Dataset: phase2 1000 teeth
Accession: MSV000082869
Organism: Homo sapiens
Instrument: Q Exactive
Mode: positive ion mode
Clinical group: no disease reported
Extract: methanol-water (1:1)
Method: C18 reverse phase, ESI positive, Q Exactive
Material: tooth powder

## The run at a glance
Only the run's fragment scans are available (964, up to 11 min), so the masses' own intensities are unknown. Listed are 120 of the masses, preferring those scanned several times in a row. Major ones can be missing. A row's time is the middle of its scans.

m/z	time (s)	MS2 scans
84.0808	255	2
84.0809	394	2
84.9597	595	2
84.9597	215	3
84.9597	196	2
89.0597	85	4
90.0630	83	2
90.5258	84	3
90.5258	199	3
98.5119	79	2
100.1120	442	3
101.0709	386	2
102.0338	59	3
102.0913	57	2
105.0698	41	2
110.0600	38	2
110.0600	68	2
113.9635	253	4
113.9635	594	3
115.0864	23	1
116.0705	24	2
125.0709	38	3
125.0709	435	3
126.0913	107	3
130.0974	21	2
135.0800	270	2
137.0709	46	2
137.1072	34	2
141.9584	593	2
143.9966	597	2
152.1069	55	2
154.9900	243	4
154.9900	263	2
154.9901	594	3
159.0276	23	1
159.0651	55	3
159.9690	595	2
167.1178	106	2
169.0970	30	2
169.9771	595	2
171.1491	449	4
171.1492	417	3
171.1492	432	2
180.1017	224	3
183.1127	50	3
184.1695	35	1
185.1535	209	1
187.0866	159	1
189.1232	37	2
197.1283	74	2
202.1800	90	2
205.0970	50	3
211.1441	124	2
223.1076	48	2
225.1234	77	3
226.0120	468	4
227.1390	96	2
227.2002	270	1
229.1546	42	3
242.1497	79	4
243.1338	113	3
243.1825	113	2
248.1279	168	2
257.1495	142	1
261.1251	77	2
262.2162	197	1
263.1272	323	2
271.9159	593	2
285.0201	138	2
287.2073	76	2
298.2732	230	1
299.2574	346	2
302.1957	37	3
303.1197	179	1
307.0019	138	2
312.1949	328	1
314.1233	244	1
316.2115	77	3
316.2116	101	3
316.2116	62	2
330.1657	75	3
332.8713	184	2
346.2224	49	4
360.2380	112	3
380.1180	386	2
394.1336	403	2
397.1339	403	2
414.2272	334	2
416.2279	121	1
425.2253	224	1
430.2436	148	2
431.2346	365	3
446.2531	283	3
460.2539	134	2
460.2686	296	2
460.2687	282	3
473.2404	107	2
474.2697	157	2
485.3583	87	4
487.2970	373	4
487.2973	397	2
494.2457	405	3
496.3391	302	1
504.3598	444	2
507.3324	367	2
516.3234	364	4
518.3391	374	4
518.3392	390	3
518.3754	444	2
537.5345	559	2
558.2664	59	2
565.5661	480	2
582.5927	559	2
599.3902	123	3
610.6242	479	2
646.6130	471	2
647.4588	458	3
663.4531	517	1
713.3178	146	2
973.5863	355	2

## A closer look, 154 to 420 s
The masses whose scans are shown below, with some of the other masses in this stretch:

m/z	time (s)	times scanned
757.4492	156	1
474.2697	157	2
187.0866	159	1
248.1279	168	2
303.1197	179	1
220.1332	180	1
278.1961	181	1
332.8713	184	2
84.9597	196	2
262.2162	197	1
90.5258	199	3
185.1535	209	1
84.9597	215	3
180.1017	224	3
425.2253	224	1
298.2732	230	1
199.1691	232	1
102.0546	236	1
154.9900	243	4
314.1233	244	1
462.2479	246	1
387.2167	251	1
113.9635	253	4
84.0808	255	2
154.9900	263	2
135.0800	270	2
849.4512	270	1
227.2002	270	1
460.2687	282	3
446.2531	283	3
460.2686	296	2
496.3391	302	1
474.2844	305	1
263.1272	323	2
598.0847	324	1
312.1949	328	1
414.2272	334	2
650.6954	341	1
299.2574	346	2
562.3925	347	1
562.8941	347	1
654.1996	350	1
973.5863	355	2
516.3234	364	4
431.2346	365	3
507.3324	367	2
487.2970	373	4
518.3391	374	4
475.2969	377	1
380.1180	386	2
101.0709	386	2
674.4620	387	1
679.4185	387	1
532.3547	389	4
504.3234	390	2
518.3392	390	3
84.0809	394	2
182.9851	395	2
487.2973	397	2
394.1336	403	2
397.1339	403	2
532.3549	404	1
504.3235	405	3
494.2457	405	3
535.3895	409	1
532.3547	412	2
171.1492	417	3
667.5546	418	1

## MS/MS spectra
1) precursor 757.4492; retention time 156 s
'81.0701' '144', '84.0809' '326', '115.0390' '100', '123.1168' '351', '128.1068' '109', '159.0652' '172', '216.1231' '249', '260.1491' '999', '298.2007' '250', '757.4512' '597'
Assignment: Fragments with one fitting formula: 159.0652 C7H11O4+, 128.1068 C7H14NO+, 123.1168 C9H15+, 115.0390 C5H7O3+, 84.0809 C5H10N+, 81.0701 C6H9+. Often a marker: 84.0809 (lysine or pipecolate immonium); isomers are possible.

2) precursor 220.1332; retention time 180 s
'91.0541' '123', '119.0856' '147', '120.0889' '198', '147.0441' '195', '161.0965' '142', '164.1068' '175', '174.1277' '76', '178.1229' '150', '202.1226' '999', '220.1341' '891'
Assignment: Ion C13H18NO2+, likely [M+H]+ of C13H17NO2; structure open. A better scan would help confirm this. Confidence 0.80.
Peak formulas, by exact mass:
  m/z 91.0541 C7H7+ loss of C6H11NO2
  m/z 119.0856 C9H11+ loss of C4H7NO2
  m/z 147.0441 C9H7O2+ loss of C4H11N
  m/z 161.0965 C11H13O+ loss of C2H5NO
  m/z 164.1068 C10H14NO+ loss of C3H4O
  m/z 174.1277 C12H16N+ loss of CH2O2
  m/z 178.1229 C11H16NO+ loss of C2H2O
  m/z 202.1226 C13H16NO+ loss of H2O
  m/z 220.1341 precursor

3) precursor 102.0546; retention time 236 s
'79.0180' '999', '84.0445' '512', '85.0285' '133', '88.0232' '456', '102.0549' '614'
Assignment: Ion C4H8NO2+, likely [M+H]+ of C4H7NO2; structure open.

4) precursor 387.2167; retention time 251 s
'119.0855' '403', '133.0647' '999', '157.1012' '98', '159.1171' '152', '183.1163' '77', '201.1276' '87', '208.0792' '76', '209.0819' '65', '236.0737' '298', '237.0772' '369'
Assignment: Fragments with one fitting formula: 159.1171 C12H15+, 157.1012 C12H13+, 119.0855 C9H11+.

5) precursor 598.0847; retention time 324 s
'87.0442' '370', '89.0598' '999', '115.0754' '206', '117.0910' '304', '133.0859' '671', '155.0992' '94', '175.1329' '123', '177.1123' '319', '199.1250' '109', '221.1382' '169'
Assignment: Fragments with one fitting formula: 133.0859 C6H13O3+, 117.0910 C6H13O2+, 115.0754 C6H11O2+, 89.0598 C4H9O2+, 87.0442 C4H7O2+. Often a marker: 133.0859 (polyethylene glycol unit), 89.0598 (polyethylene glycol unit); isomers are possible.

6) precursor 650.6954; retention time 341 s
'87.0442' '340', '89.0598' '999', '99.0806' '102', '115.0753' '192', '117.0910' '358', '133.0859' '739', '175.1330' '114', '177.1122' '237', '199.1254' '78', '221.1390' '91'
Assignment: Fragments with one fitting formula: 133.0859 C6H13O3+, 117.0910 C6H13O2+, 115.0753 C6H11O2+, 99.0806 C6H11O+, 89.0598 C4H9O2+, 87.0442 C4H7O2+. Often a marker: 133.0859 (polyethylene glycol unit), 89.0598 (polyethylene glycol unit); isomers are possible.

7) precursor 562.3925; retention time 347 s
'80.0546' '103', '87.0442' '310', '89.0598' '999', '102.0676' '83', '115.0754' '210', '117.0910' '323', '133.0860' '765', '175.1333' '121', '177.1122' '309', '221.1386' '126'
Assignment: Fragments with one fitting formula: 133.0860 C6H13O3+, 117.0910 C6H13O2+, 115.0754 C6H11O2+, 89.0598 C4H9O2+, 87.0442 C4H7O2+. Often a marker: 133.0860 (polyethylene glycol unit), 89.0598 (polyethylene glycol unit); isomers are possible. Ranked ion formulas (unconfirmed): C29H56NO9+, score 0.21.

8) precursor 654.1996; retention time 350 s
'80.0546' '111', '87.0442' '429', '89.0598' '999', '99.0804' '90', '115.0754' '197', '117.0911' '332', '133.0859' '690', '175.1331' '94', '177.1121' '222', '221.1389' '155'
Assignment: Fragments with one fitting formula: 133.0859 C6H13O3+, 117.0911 C6H13O2+, 115.0754 C6H11O2+, 99.0804 C6H11O+, 89.0598 C4H9O2+, 87.0442 C4H7O2+. Often a marker: 133.0859 (polyethylene glycol unit), 89.0598 (polyethylene glycol unit); isomers are possible.

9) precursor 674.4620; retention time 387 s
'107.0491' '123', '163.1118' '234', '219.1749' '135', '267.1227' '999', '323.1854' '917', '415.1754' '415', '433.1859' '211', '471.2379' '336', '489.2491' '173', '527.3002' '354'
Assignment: [M+NH4]+ of C39H60O8, probably CC(C)(C)c1cc(CCC(=O)OCC(CO)(CO)COC(=O)CCc2cc(C(C)(C)C)c(O)c(C(C)(C)C)c2)cc(C(C)(C)C)c1O. Confidence 0.77. Likely class: Benzene and substituted derivatives.
Possible structures for C39H60O8 [M+NH4]+ (probability):
  77% CC(C)(C)c1cc(CCC(=O)OCC(CO)(CO)COC(=O)CCc2cc(C(C)(C)C)c(O)c(C(C)(C)C)c2)cc(C(C)(C)C)c1O
  23% other
Peak formulas, by exact mass:
  m/z 107.0491 C7H7O+ hydroxybenzyl
  m/z 163.1118 C11H15O+
  m/z 219.1749 C15H23O+ (piece *Cc1cc(C(C)(C)C)c(O)c(C(C)(C)C)c1)
  m/z 267.1227 C14H19O5+
  m/z 323.1854 C18H27O5+
  m/z 433.1859 C23H29O8+
  m/z 489.2491 C27H37O8+ loss of C12H27N

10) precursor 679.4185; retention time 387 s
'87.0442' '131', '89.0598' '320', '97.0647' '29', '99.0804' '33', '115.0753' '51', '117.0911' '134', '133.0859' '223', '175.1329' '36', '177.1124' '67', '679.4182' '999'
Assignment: Comes out with scan 9, and together they fit one molecule, C39H60O8, as [M+NH4]+ there and [M+Na]+ here. [M+Na]+ of C39H60O8, probably CC(C)(C)c1cc(CCC(=O)OCC(CO)(CO)COC(=O)CCc2cc(C(C)(C)C)c(O)c(C(C)(C)C)c2)cc(C(C)(C)C)c1O. Confidence 0.72. Likely class: Benzene and substituted derivatives. Another ion of the same compound would help confirm this.
Peak formulas, by exact mass:
  m/z 87.0442 C4H7O2+
  m/z 97.0647 C6H9O+
  m/z 99.0804 C6H11O+
  m/z 115.0753 C6H11O2+
  m/z 117.0911 C6H13O2+
  m/z 175.1329 C9H19O3+
  m/z 679.4182 precursor

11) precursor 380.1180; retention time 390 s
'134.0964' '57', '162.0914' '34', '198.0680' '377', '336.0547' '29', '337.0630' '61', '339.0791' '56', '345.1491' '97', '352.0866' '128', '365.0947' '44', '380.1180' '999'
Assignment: Mass differences fit C2H4 to 352.0866. Fragments with one fitting formula: 134.0964 C9H12N+. Ranked ion formulas (unconfirmed): C20H24Cl2NO2+, score 0.33.

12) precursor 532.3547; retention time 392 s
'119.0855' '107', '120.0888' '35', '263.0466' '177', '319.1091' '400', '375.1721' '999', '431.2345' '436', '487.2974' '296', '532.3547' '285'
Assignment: Best ion formula, uncertain: C31H48NO6+. The selected precursor is its M+2 isotope peak.

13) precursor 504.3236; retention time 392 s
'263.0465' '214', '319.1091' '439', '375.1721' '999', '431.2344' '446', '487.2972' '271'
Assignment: Tentatively CC(C)(C)c1cc2c(c(C(C)(C)C)c1)OP(=O)(O)Oc1c(cc(C(C)(C)C)cc1C(C)(C)C)C2 (C29H43O4P, [M+NH4]+). Confidence 0.63.
Possible structures for C29H43O4P [M+NH4]+ (probability):
  63% CC(C)(C)c1cc2c(c(C(C)(C)C)c1)OP(=O)(O)Oc1c(cc(C(C)(C)C)cc1C(C)(C)C)C2
  37% other
Peak formulas, by exact mass:
  m/z 263.0465 C13H12O4P+
  m/z 319.1091 C17H20O4P+ loss of C12H27N
  m/z 375.1721 C21H28O4P+ loss of C8H19N
  m/z 431.2344 C25H36O4P+ loss of C4H11N
  m/z 487.2972 C29H44O4P+ loss of NH3

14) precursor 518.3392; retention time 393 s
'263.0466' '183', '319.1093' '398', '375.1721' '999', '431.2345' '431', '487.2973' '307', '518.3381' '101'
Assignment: Mass differences fit CH5N to 487.2973. Ranked ion formulas (unconfirmed): C30H49NO4P+, score 0.40.

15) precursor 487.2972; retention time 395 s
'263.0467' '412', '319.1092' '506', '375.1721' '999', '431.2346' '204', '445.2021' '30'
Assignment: Tentatively CC(C)(C)c1cc2c(c(C(C)(C)C)c1)OP(=O)(O)Oc1c(cc(C(C)(C)C)cc1C(C)(C)C)C2 (C29H43O4P, [M+H]+). Confidence 0.54. Likely class: Organic phosphoric acids and derivatives.
Possible structures for C29H43O4P [M+H]+ (probability):
  54% CC(C)(C)c1cc2c(c(C(C)(C)C)c1)OP(=O)(O)Oc1c(cc(C(C)(C)C)cc1C(C)(C)C)C2
  4% CC(C)(C)c1ccc2c(C(C)(C)C)c1Cc1c(C(C)(C)C)ccc(c1C(C)(C)C)OP(=O)(O)O2
  4% COP1(=O)Oc2c(cc(C(C)(C)C)cc2C(C)(C)C)-c2cc(C(C)(C)C)cc(C(C)(C)C)c2O1
  4% CC(C)(C)c1cc2c(c(C(C)(C)C)c1)Cc1c(cc(C(C)(C)C)cc1C(C)(C)C)OP(=O)(O)O2
  34% other
Peak formulas, by exact mass:
  m/z 263.0467 C13H12O4P+
  m/z 319.1092 C17H20O4P+ loss of C12H24
  m/z 375.1721 C21H28O4P+ loss of C8H16
  m/z 431.2346 C25H36O4P+ loss of C4H8

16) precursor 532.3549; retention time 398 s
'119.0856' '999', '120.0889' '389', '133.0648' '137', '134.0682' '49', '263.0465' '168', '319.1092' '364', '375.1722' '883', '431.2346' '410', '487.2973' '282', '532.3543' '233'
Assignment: Mass differences fit C2H7N to 487.2973. Fragments with one fitting formula: 119.0856 C9H11+.

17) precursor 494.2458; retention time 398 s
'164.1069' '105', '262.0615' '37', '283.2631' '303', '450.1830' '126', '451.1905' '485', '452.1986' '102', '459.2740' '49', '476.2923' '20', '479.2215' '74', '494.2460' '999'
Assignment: Best ion formula, uncertain: C36H32NO+. May be an in-source fragment.

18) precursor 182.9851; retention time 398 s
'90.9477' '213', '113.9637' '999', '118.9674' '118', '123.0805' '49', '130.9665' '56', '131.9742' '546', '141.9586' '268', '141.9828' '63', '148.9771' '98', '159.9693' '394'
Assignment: Reads as inorganic or metal-containing ion. Confidence 0.80.

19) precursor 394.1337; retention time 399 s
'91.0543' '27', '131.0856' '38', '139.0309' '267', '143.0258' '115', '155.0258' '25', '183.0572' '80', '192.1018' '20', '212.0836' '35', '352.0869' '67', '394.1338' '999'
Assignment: Mass differences fit C3H6 to 352.0869. Fragments with one fitting formula: 131.0856 C10H11+, 91.0543 C7H7+. Ranked ion formulas (unconfirmed): C21H26Cl2NO2+, score 0.18.

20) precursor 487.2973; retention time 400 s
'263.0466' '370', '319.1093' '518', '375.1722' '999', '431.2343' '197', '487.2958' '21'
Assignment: Tentatively CC(C)(C)c1cc2c(c(C(C)(C)C)c1)OP(=O)(O)Oc1c(cc(C(C)(C)C)cc1C(C)(C)C)C2 (C29H43O4P, [M+H]+). Confidence 0.54. Likely class: Organic phosphoric acids and derivatives.
Possible structures for C29H43O4P [M+H]+ (probability):
  54% CC(C)(C)c1cc2c(c(C(C)(C)C)c1)OP(=O)(O)Oc1c(cc(C(C)(C)C)cc1C(C)(C)C)C2
  4% CC(C)(C)c1ccc2c(C(C)(C)C)c1Cc1c(C(C)(C)C)ccc(c1C(C)(C)C)OP(=O)(O)O2
  4% COP1(=O)Oc2c(cc(C(C)(C)C)cc2C(C)(C)C)-c2cc(C(C)(C)C)cc(C(C)(C)C)c2O1
  4% CC(C)(C)c1cc2c(c(C(C)(C)C)c1)Cc1c(cc(C(C)(C)C)cc1C(C)(C)C)OP(=O)(O)O2
  34% other
Peak formulas, by exact mass:
  m/z 263.0466 C13H12O4P+
  m/z 319.1093 C17H20O4P+ loss of C12H24
  m/z 375.1722 C21H28O4P+ loss of C8H16
  m/z 431.2343 C25H36O4P+ loss of C4H8
  m/z 487.2958 precursor

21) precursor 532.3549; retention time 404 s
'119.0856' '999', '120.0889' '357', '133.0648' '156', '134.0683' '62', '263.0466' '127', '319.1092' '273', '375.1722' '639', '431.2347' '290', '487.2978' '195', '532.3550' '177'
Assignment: Mass differences fit C2H7N to 487.2978. Fragments with one fitting formula: 119.0856 C9H11+.

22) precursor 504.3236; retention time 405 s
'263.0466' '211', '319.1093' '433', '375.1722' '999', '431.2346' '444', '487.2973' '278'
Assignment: Tentatively CC(C)(C)c1cc2c(c(C(C)(C)C)c1)OP(=O)(O)Oc1c(cc(C(C)(C)C)cc1C(C)(C)C)C2 (C29H43O4P, [M+NH4]+). Confidence 0.63.
Possible structures for C29H43O4P [M+NH4]+ (probability):
  63% CC(C)(C)c1cc2c(c(C(C)(C)C)c1)OP(=O)(O)Oc1c(cc(C(C)(C)C)cc1C(C)(C)C)C2
  37% other
Peak formulas, by exact mass:
  m/z 263.0466 C13H12O4P+
  m/z 319.1093 C17H20O4P+ loss of C12H27N
  m/z 375.1722 C21H28O4P+ loss of C8H19N
  m/z 431.2346 C25H36O4P+ loss of C4H11N
  m/z 487.2973 C29H44O4P+ loss of NH3

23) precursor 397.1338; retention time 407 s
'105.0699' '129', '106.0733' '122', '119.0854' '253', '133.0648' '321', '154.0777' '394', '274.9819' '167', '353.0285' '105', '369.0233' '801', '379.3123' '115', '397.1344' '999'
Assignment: Fragments with one fitting formula: 119.0854 C9H11+, 105.0699 C8H9+.

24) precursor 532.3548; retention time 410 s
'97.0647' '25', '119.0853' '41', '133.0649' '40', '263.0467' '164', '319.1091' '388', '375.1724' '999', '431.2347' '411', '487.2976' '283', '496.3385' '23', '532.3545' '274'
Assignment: Best ion formula, uncertain: C31H48NO6+. The selected precursor is its M+2 isotope peak.

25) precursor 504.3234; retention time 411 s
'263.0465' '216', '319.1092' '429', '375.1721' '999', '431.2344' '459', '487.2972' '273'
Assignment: Tentatively CC(C)(C)c1cc2c(c(C(C)(C)C)c1)OP(=O)(O)Oc1c(cc(C(C)(C)C)cc1C(C)(C)C)C2 (C29H43O4P, [M+NH4]+). Confidence 0.63.
Possible structures for C29H43O4P [M+NH4]+ (probability):
  63% CC(C)(C)c1cc2c(c(C(C)(C)C)c1)OP(=O)(O)Oc1c(cc(C(C)(C)C)cc1C(C)(C)C)C2
  37% other
Peak formulas, by exact mass:
  m/z 263.0465 C13H12O4P+
  m/z 319.1092 C17H20O4P+ loss of C12H27N
  m/z 375.1721 C21H28O4P+ loss of C8H19N
  m/z 431.2344 C25H36O4P+ loss of C4H11N
  m/z 487.2972 C29H44O4P+ loss of NH3

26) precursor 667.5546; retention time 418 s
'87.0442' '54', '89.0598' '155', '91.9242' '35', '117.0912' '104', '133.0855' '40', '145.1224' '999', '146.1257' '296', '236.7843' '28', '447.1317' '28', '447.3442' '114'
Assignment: Fragments with one fitting formula: 145.1224 C8H17O2+, 117.0912 C6H13O2+, 89.0598 C4H9O2+, 87.0442 C4H7O2+. Often a marker: 89.0598 (polyethylene glycol unit); isomers are possible.

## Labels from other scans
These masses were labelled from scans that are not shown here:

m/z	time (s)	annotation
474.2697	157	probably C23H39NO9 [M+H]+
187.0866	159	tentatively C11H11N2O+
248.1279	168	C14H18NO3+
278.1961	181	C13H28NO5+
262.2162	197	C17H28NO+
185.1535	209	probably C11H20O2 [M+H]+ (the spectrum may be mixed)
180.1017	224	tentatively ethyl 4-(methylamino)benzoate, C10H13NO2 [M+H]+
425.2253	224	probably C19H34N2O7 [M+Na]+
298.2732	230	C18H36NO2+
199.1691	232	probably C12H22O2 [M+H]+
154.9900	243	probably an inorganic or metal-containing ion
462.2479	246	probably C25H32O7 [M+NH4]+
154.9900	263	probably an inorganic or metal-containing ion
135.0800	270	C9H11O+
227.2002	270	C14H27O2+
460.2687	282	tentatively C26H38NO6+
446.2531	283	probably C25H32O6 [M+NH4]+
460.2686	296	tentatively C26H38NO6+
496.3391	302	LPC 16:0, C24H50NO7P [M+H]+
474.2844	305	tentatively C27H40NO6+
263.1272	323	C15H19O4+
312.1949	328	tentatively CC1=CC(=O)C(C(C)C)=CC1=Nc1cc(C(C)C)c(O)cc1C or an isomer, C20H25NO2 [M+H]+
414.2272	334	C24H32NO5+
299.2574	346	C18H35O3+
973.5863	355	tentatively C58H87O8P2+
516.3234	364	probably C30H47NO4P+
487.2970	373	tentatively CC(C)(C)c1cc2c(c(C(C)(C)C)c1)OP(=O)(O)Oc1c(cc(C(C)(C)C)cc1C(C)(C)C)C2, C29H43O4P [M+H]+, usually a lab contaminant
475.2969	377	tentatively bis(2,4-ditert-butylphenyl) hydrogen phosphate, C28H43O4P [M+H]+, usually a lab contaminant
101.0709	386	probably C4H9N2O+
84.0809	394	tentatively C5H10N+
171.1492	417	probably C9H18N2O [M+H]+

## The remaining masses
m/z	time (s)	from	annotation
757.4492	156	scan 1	no label
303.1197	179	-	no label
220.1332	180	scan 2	probably C13H17NO2 [M+H]+
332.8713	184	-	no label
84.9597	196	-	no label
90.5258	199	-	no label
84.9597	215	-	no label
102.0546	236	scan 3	probably C4H7NO2 [M+H]+
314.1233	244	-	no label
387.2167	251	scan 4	no label
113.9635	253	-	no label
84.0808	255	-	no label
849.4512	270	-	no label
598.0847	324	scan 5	no label
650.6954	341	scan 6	no label
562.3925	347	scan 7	no label
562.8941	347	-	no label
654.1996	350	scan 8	no label
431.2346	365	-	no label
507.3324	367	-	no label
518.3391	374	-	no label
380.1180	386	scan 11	no label
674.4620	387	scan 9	likely CC(C)(C)c1cc(CCC(=O)OCC(CO)(CO)COC(=O)CCc2cc(C(C)(C)C)c(O)c(C(C)(C)C)c2)cc(C(C)(C)C)c1O, C39H60O8 [M+NH4]+, usually a lab contaminant
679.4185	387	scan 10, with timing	probably [M+Na]+ of the molecule that gives 674.4620 (C39H60O8), usually a lab contaminant
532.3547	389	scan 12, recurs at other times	perhaps an isotope peak of C31H48NO6+ (perhaps background, or a peak's tail)
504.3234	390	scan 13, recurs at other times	tentatively CC(C)(C)c1cc2c(c(C(C)(C)C)c1)OP(=O)(O)Oc1c(cc(C(C)(C)C)cc1C(C)(C)C)C2, C29H43O4P [M+NH4]+, usually a lab contaminant (perhaps background, or a peak's tail)
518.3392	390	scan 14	no label
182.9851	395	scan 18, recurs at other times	probably an inorganic or metal-containing ion (perhaps background, or a peak's tail)
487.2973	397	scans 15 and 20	tentatively CC(C)(C)c1cc2c(c(C(C)(C)C)c1)OP(=O)(O)Oc1c(cc(C(C)(C)C)cc1C(C)(C)C)C2, C29H43O4P [M+H]+, usually a lab contaminant
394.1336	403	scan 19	no label
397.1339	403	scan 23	no label
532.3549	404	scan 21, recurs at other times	no label (perhaps background, or a peak's tail)
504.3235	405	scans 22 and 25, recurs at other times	tentatively CC(C)(C)c1cc2c(c(C(C)(C)C)c1)OP(=O)(O)Oc1c(cc(C(C)(C)C)cc1C(C)(C)C)C2, C29H43O4P [M+NH4]+, usually a lab contaminant (perhaps background, or a peak's tail)
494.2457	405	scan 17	tentatively C36H32NO+
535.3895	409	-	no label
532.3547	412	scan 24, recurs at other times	perhaps an isotope peak of C31H48NO6+ (perhaps background, or a peak's tail)
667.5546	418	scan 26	no label

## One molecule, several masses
- At 387 s, 2 masses probably come from one molecule, likely CC(C)(C)c1cc(CCC(=O)OCC(CO)(CO)COC(=O)CCc2cc(C(C)(C)C)c(O)c(C(C)(C)C)c2)cc(C(C)(C)C)c1O (C39H60O8), usually a lab contaminant: 674.4620 [M+NH4]+ and 679.4185 [M+Na]+.